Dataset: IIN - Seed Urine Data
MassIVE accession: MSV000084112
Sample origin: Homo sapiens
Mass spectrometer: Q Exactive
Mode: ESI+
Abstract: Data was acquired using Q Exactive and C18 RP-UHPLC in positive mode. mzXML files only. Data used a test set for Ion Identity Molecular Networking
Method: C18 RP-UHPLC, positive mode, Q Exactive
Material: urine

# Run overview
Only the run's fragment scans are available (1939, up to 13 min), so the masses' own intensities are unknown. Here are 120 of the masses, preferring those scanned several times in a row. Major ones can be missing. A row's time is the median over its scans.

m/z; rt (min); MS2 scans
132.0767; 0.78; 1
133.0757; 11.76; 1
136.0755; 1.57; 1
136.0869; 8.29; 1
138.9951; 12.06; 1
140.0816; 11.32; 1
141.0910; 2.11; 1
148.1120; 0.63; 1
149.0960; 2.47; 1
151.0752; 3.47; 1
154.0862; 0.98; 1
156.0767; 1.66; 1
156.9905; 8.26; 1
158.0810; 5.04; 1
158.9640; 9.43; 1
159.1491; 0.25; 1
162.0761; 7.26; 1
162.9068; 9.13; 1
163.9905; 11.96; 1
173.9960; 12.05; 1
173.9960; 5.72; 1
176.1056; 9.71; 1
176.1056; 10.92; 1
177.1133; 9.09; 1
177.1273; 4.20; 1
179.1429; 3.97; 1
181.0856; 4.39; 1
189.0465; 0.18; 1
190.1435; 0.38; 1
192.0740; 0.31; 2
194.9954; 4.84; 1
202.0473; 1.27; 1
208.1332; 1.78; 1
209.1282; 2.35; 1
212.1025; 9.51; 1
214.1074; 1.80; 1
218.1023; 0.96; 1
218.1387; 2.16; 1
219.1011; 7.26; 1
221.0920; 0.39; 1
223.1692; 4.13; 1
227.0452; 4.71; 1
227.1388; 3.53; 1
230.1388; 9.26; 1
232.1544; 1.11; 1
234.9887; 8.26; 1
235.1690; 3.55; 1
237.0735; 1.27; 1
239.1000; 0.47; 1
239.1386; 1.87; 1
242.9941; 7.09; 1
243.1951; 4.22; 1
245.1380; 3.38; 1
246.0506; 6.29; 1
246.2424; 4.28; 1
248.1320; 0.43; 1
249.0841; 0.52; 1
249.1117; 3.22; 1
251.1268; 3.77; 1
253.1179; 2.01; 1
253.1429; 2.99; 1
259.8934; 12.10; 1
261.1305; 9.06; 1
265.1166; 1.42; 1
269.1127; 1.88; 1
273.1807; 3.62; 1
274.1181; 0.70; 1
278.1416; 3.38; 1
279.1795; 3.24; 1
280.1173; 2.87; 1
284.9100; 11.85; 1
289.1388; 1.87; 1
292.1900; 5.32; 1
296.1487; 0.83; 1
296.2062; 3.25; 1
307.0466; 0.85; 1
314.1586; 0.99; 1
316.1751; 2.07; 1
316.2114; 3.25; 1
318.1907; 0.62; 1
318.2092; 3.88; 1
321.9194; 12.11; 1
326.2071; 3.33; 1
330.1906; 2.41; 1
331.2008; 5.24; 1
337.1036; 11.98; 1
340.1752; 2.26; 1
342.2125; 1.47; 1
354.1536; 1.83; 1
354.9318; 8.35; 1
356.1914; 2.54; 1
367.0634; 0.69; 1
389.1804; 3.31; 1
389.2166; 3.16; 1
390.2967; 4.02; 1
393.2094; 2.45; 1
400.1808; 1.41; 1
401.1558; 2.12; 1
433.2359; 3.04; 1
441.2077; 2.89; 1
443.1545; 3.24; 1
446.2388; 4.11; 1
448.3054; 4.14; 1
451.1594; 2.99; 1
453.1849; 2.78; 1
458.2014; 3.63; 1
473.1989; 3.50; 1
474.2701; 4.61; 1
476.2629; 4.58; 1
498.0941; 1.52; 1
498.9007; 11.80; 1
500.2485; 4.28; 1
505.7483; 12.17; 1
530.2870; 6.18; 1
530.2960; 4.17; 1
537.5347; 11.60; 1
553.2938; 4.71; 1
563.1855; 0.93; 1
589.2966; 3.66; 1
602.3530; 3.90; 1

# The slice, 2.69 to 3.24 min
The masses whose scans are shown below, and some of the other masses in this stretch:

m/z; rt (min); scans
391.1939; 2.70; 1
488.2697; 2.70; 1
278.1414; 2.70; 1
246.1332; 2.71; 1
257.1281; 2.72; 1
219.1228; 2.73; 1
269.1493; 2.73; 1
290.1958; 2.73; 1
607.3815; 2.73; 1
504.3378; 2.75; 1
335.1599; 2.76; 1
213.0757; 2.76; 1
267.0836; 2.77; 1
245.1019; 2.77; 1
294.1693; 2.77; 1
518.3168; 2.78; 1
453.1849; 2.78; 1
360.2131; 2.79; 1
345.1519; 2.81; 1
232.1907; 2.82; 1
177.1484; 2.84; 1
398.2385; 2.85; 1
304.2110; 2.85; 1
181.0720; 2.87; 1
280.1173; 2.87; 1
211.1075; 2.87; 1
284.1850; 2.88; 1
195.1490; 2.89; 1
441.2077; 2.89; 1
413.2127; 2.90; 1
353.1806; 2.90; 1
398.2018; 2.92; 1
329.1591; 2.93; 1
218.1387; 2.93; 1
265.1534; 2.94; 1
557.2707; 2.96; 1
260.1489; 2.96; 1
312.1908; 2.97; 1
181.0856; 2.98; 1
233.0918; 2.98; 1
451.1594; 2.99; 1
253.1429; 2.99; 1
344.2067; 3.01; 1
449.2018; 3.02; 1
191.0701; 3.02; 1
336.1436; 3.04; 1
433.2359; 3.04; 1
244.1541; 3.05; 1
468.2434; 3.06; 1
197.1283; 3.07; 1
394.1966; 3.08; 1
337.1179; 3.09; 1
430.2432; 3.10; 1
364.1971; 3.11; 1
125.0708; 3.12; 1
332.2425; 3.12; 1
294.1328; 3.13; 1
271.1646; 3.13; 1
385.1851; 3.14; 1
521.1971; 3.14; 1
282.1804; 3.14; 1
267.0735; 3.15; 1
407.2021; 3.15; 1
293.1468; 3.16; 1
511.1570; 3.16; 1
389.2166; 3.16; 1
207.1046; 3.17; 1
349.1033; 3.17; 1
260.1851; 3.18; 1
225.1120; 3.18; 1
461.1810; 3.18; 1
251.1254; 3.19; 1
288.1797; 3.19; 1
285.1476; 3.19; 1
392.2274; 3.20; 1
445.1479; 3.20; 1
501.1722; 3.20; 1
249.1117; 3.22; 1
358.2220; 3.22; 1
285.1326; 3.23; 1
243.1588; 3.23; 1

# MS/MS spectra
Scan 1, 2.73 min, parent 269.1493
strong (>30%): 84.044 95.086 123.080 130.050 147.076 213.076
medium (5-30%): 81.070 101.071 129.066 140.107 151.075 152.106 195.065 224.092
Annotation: Mass differences fit C2H7N to 224.092, C5H7NO3 to 140.107. Likely formula C13H20N2O4 ([M+H]+, ion C13H21N2O4+). (p = 0.89)

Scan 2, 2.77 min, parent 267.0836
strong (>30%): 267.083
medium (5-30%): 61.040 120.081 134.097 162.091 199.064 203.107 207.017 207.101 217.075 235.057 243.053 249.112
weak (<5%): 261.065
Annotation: Mass differences fit CH4O to 235.057. Low-mass fragments fit 120.081 C8H10N+.

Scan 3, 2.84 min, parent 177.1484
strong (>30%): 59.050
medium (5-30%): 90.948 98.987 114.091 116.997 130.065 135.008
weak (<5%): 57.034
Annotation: Likely formula C9H20O3 ([M+H]+, ion C9H21O3+). (p = 0.82).
Possible structures for C9H20O3 [M+H]+ (probability): 1,1,3-Triethoxypropane, CCOCCC(OCC)OCC (0.14); 1-(1-propan-2-yloxypropan-2-yloxy)propan-2-ol, CC(O)COC(C)COC(C)C (0.04); not listed (0.82)

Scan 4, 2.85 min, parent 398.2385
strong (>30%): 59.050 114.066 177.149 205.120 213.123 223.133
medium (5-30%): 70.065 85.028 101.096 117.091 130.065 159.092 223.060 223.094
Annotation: Tentative composition C17H36NO9+. A better scan would help confirm this. (p = 0.83)

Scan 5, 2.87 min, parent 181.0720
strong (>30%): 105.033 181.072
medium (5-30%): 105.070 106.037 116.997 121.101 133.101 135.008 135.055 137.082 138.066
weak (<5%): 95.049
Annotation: The ion is C7H9N4O2+.

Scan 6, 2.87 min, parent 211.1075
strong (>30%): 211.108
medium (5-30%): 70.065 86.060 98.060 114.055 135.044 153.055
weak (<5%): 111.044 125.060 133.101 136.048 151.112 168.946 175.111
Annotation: Likely formula C10H14N2O3 ([M+H]+, ion C10H15N2O3+). (p = 0.98).
Possible structures for C10H14N2O3 [M+H]+ (probability): Cyclic-Pro-hyp, O=C1C2CC(O)CN2C(=O)C2CCCN12 (0.35); not listed (0.65)

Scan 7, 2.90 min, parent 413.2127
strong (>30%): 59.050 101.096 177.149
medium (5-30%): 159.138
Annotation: Low-mass fragments fit 159.138 C9H19O2+, 101.096 C6H13O+, 59.050 C3H7O+.

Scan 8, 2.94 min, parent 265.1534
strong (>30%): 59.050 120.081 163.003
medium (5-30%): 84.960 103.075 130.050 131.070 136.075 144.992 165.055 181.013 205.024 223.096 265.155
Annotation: Tentative composition C14H21N2O3+. A better scan would help confirm this. (p = 0.87).
Possible structures for C14H20N2O3 [M+H]+ (probability): Phenylalanylvaline, CC(C)C(NC(=O)C(N)Cc1ccccc1)C(=O)O (0.17); not listed (0.83)

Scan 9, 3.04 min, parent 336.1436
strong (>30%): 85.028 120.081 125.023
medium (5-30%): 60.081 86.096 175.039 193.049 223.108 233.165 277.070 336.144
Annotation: Mass differences fit C3H9N to 277.070. Likely formula C17H21NO6 ([M+H]+, ion C17H22NO6+). (p = 0.76).
Possible structures for C17H21NO6 [M+H]+ (probability): C[N+](C)(C)CC(CC(=O)[O-])OC(=O)c1ccc(Cc2ccco2)o1 (in silico) (0.17); C[N+](C)(C)CC(CC(=O)[O-])OC(=O)C=CC=CC(=O)c1ccco1 (in silico) (0.03); not listed (0.80)

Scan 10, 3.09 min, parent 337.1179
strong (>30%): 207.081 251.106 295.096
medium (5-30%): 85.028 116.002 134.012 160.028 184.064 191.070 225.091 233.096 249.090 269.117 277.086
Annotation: Low-mass fragments fit 85.028 C4H5O2+.

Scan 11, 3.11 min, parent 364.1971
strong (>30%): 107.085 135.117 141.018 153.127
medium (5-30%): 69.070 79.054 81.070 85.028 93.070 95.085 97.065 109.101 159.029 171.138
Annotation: Likely formula C16H26O8 ([M+NH4]+, ion C16H30NO8+). (p = 0.97)

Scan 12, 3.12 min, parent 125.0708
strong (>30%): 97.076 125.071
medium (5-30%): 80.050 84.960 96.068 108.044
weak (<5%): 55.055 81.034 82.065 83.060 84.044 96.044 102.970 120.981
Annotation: Likely formula C6H8N2O ([M+H]+, ion C6H9N2O+). (p = 0.80)

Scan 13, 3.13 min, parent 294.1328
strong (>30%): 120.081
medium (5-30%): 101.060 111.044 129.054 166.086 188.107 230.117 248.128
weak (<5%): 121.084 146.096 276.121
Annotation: Likely formula C15H19NO5 ([M+H]+, ion C15H20NO5+). (p = 0.99).
Possible structures for C15H19NO5 [M+H]+ (probability): 6-[(1-carboxy-2-phenylethyl)amino]-6-oxohexanoic acid, O=C(O)CCCCC(=O)NC(Cc1ccccc1)C(=O)O (in silico) (0.22); not listed (0.78)

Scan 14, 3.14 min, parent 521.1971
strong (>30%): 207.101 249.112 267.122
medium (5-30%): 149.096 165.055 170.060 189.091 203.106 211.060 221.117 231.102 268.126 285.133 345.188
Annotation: Low-mass fragments fit 149.096 C10H13O+. Candidate ion formulas, none certain: C21H33N2O13+, score 0.86.

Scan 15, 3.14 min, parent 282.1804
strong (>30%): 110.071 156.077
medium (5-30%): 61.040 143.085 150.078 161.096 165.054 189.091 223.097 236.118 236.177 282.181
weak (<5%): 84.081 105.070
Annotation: Likely formula C14H23N3O3 ([M+H]+, ion C14H24N3O3+). (p = 0.77)

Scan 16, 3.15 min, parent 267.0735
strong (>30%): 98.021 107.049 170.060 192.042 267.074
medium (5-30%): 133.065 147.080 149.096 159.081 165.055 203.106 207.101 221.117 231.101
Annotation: Likely formula C13H12N2O3 ([M+Na]+, ion C13H12N2NaO3+). (p = 0.96).
Possible structures for C13H12N2O3 [M+Na]+ (probability): Indolyl-3-acryloylglycine, O=C(O)CNC(=O)C=Cc1c[nH]c2ccccc12 (0.18); 2-[3-(1H-indol-2-yl)prop-2-enoylamino]acetic acid, O=C(O)CNC(=O)C=Cc1cc2ccccc2[nH]1 (0.18); not listed (0.64)

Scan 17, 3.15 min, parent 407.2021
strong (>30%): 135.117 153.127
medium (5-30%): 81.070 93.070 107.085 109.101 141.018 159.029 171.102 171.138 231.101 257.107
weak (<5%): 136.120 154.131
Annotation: Low-mass fragments fit 171.102 C9H15O3+, 153.127 C10H17O+, 135.117 C10H15+, 107.085 C8H11+, 93.070 C7H9+.

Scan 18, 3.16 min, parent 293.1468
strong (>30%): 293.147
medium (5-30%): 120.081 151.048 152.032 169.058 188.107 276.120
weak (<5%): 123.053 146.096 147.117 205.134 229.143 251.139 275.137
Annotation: Likely formula C13H22N2O4 ([M+Na]+, ion C13H22N2NaO4+). (p = 0.89)

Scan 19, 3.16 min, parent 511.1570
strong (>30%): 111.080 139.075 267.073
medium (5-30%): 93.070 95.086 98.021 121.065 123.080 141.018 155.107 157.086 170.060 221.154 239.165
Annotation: Elutes with scan 16, and the two masses fit one molecule, C13H12N2O3, as [M+Na]+ there and [2M+Na]+ here. So this ion is probably C26H24N4NaO6+.

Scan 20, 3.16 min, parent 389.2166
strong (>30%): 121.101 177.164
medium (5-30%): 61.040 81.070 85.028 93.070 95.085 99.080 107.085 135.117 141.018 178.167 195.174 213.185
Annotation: Mass differences fit C6H8O6 to 213.185. Likely formula C19H32O8 ([M+H]+, ion C19H33O8+). (p = 0.86)

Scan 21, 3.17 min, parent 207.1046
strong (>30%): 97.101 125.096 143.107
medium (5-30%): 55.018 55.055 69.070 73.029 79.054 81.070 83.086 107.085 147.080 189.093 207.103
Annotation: The ion is C9H19O3S+. (p = 0.97)

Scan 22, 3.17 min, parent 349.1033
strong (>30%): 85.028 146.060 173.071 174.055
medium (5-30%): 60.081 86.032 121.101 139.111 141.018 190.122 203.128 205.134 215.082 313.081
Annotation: Likely formula C16H16N2O7 ([M+H]+, ion C16H17N2O7+). (p = 0.94).
Possible structures for C16H16N2O7 [M+H]+ (probability): O=C(NC1OC(C(=O)O)C(O)C(O)C1O)c1ccc2ccccc2n1 (in silico) (0.15); not listed (0.85)

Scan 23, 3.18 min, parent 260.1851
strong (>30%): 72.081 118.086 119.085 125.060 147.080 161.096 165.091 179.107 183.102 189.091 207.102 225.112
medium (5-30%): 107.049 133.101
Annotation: Tentative composition C13H26NO4+. (p = 0.59)

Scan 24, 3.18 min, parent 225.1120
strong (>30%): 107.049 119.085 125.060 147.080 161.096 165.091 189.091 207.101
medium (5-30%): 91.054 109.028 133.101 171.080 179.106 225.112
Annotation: The ion is C12H17O4+. (p = 1.00)

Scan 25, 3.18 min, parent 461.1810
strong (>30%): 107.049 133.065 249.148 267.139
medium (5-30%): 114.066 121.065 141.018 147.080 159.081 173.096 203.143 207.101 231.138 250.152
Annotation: Likely formula C24H28O9 ([M+H]+, ion C24H29O9+). (p = 0.75)

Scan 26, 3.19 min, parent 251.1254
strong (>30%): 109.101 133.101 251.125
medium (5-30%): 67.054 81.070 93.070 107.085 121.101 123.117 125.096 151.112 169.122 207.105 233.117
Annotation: Tentative composition C12H20NaO4+. This ion alone may not settle the call. (p = 0.66)

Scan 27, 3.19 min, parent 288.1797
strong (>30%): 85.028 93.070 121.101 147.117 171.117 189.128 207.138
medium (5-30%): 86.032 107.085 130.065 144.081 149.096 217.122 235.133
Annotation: The ion is C14H26NO5+. (p = 0.99)

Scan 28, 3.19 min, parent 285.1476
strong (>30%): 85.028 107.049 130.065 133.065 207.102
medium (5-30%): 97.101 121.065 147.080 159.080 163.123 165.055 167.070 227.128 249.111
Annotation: Mass differences fit C6H6 to 207.102. Tentative composition C18H21O3+. (p = 0.86).
Possible structures for C18H22O4 [M+H-H2O]+ (probability): Enterodiol, OCC(Cc1cccc(O)c1)C(CO)Cc1cccc(O)c1 (0.26); not listed (0.74)

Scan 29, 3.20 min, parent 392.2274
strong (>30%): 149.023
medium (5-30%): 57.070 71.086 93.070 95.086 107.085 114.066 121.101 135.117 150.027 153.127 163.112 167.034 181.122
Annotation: Likely formula C18H30O8 ([M+NH4]+, ion C18H34NO8+). A better scan would help confirm this. (p = 0.91)

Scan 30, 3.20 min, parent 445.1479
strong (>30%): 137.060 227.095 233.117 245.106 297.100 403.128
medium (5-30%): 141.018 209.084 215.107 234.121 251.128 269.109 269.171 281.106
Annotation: Tentative composition C18H30KO10+. This ion alone may not settle the call. Some main peaks are unassigned, so the spectrum may be mixed.

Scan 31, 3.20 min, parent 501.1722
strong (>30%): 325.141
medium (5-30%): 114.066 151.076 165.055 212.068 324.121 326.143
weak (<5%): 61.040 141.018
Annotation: Mass differences fit C6H8O6 to 325.141. Tentative composition C24H30NaO10+. (p = 0.76)

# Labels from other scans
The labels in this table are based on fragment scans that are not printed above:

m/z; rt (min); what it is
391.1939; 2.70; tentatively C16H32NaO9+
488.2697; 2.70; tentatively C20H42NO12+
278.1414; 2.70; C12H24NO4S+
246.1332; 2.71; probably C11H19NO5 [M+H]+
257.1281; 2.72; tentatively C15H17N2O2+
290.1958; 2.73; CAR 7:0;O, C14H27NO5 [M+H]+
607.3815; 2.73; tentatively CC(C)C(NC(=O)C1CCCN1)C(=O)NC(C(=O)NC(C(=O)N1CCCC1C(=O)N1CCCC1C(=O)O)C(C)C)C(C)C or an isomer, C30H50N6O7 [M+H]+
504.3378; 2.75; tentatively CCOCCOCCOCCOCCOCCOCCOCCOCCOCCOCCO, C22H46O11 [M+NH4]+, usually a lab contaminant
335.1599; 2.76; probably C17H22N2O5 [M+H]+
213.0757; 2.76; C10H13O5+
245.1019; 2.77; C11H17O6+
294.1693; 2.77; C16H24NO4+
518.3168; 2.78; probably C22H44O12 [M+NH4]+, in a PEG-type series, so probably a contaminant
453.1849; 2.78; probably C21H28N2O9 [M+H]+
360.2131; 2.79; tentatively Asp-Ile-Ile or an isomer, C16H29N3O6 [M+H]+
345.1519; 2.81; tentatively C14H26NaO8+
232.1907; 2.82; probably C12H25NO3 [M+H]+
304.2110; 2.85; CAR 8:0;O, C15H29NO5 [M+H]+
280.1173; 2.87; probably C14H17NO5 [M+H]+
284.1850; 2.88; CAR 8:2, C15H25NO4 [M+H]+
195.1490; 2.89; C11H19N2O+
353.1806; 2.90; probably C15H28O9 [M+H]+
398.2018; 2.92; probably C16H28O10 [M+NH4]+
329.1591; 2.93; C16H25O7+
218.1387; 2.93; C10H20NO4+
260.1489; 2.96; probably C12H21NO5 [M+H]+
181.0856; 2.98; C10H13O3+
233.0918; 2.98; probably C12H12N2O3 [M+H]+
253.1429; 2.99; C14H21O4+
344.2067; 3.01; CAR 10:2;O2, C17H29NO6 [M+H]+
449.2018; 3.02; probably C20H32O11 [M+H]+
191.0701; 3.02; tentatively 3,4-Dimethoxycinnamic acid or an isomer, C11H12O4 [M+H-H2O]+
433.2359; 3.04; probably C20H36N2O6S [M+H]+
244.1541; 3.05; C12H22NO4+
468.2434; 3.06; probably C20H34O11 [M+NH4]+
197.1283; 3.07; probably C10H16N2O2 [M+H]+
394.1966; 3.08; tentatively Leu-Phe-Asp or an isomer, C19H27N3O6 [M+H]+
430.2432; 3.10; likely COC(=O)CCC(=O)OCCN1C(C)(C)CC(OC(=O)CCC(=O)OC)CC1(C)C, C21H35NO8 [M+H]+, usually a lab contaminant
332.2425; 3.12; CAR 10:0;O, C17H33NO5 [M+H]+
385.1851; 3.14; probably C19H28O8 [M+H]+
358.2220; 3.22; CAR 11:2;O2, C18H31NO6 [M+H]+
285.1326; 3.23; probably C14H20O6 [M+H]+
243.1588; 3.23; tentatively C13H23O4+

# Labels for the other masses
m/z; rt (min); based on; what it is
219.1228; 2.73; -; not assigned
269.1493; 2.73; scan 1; probably C13H20N2O4 [M+H]+
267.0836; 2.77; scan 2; not assigned
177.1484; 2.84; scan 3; probably C9H20O3 [M+H]+
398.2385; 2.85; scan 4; tentatively C17H36NO9+
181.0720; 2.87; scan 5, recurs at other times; probably C7H9N4O2+ (perhaps background, or a peak's tail)
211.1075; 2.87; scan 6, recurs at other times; probably C10H14N2O3 [M+H]+ (perhaps background, or a peak's tail)
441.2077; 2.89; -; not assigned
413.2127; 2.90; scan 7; not assigned
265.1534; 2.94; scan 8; tentatively C14H21N2O3+
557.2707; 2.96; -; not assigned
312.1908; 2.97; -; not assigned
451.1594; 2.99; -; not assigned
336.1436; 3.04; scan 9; probably C17H21NO6 [M+H]+
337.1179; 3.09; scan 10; not assigned
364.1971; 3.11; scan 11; probably C16H26O8 [M+NH4]+
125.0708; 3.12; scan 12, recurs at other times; probably C6H8N2O [M+H]+ (perhaps background, or a peak's tail)
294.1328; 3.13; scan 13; probably C15H19NO5 [M+H]+
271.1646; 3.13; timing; probably [M+H]+ of the molecule that gives 293.1468 (C13H22N2O4)
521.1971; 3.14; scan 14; not assigned
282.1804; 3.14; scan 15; probably C14H23N3O3 [M+H]+
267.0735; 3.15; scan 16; probably C13H12N2O3 [M+Na]+
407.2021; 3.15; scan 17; not assigned
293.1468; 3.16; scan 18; probably C13H22N2O4 [M+Na]+
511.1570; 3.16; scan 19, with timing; probably [2M+Na]+ of the molecule that gives 267.0735 (C13H12N2O3)
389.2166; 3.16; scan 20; probably C19H32O8 [M+H]+
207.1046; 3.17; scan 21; C9H19O3S+
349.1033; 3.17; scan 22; probably C16H16N2O7 [M+H]+
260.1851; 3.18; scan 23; tentatively C13H26NO4+
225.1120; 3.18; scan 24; C12H17O4+
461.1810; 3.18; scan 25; probably C24H28O9 [M+H]+
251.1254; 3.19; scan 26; tentatively C12H20NaO4+
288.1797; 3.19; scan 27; C14H26NO5+
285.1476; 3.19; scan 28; tentatively C18H21O3+
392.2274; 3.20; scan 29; probably C18H30O8 [M+NH4]+
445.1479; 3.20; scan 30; tentatively C18H30KO10+ (the spectrum may be mixed)
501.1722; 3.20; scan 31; tentatively C24H30NaO10+
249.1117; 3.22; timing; probably [M+H-2H2O]+ of the molecule that gives 285.1326 (C14H20O6)

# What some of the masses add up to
- At 3.15 min, 2 masses probably come from one molecule, C13H12N2O3: 267.0735 [M+Na]+ and 511.1570 [2M+Na]+.
- At 3.16 min, 2 masses probably come from one molecule, C13H22N2O4: 293.1468 [M+Na]+ and 271.1646 [M+H]+.
- At 3.23 min, 2 masses probably come from one molecule, C14H20O6: 285.1326 [M+H]+ and 249.1117 [M+H-2H2O]+.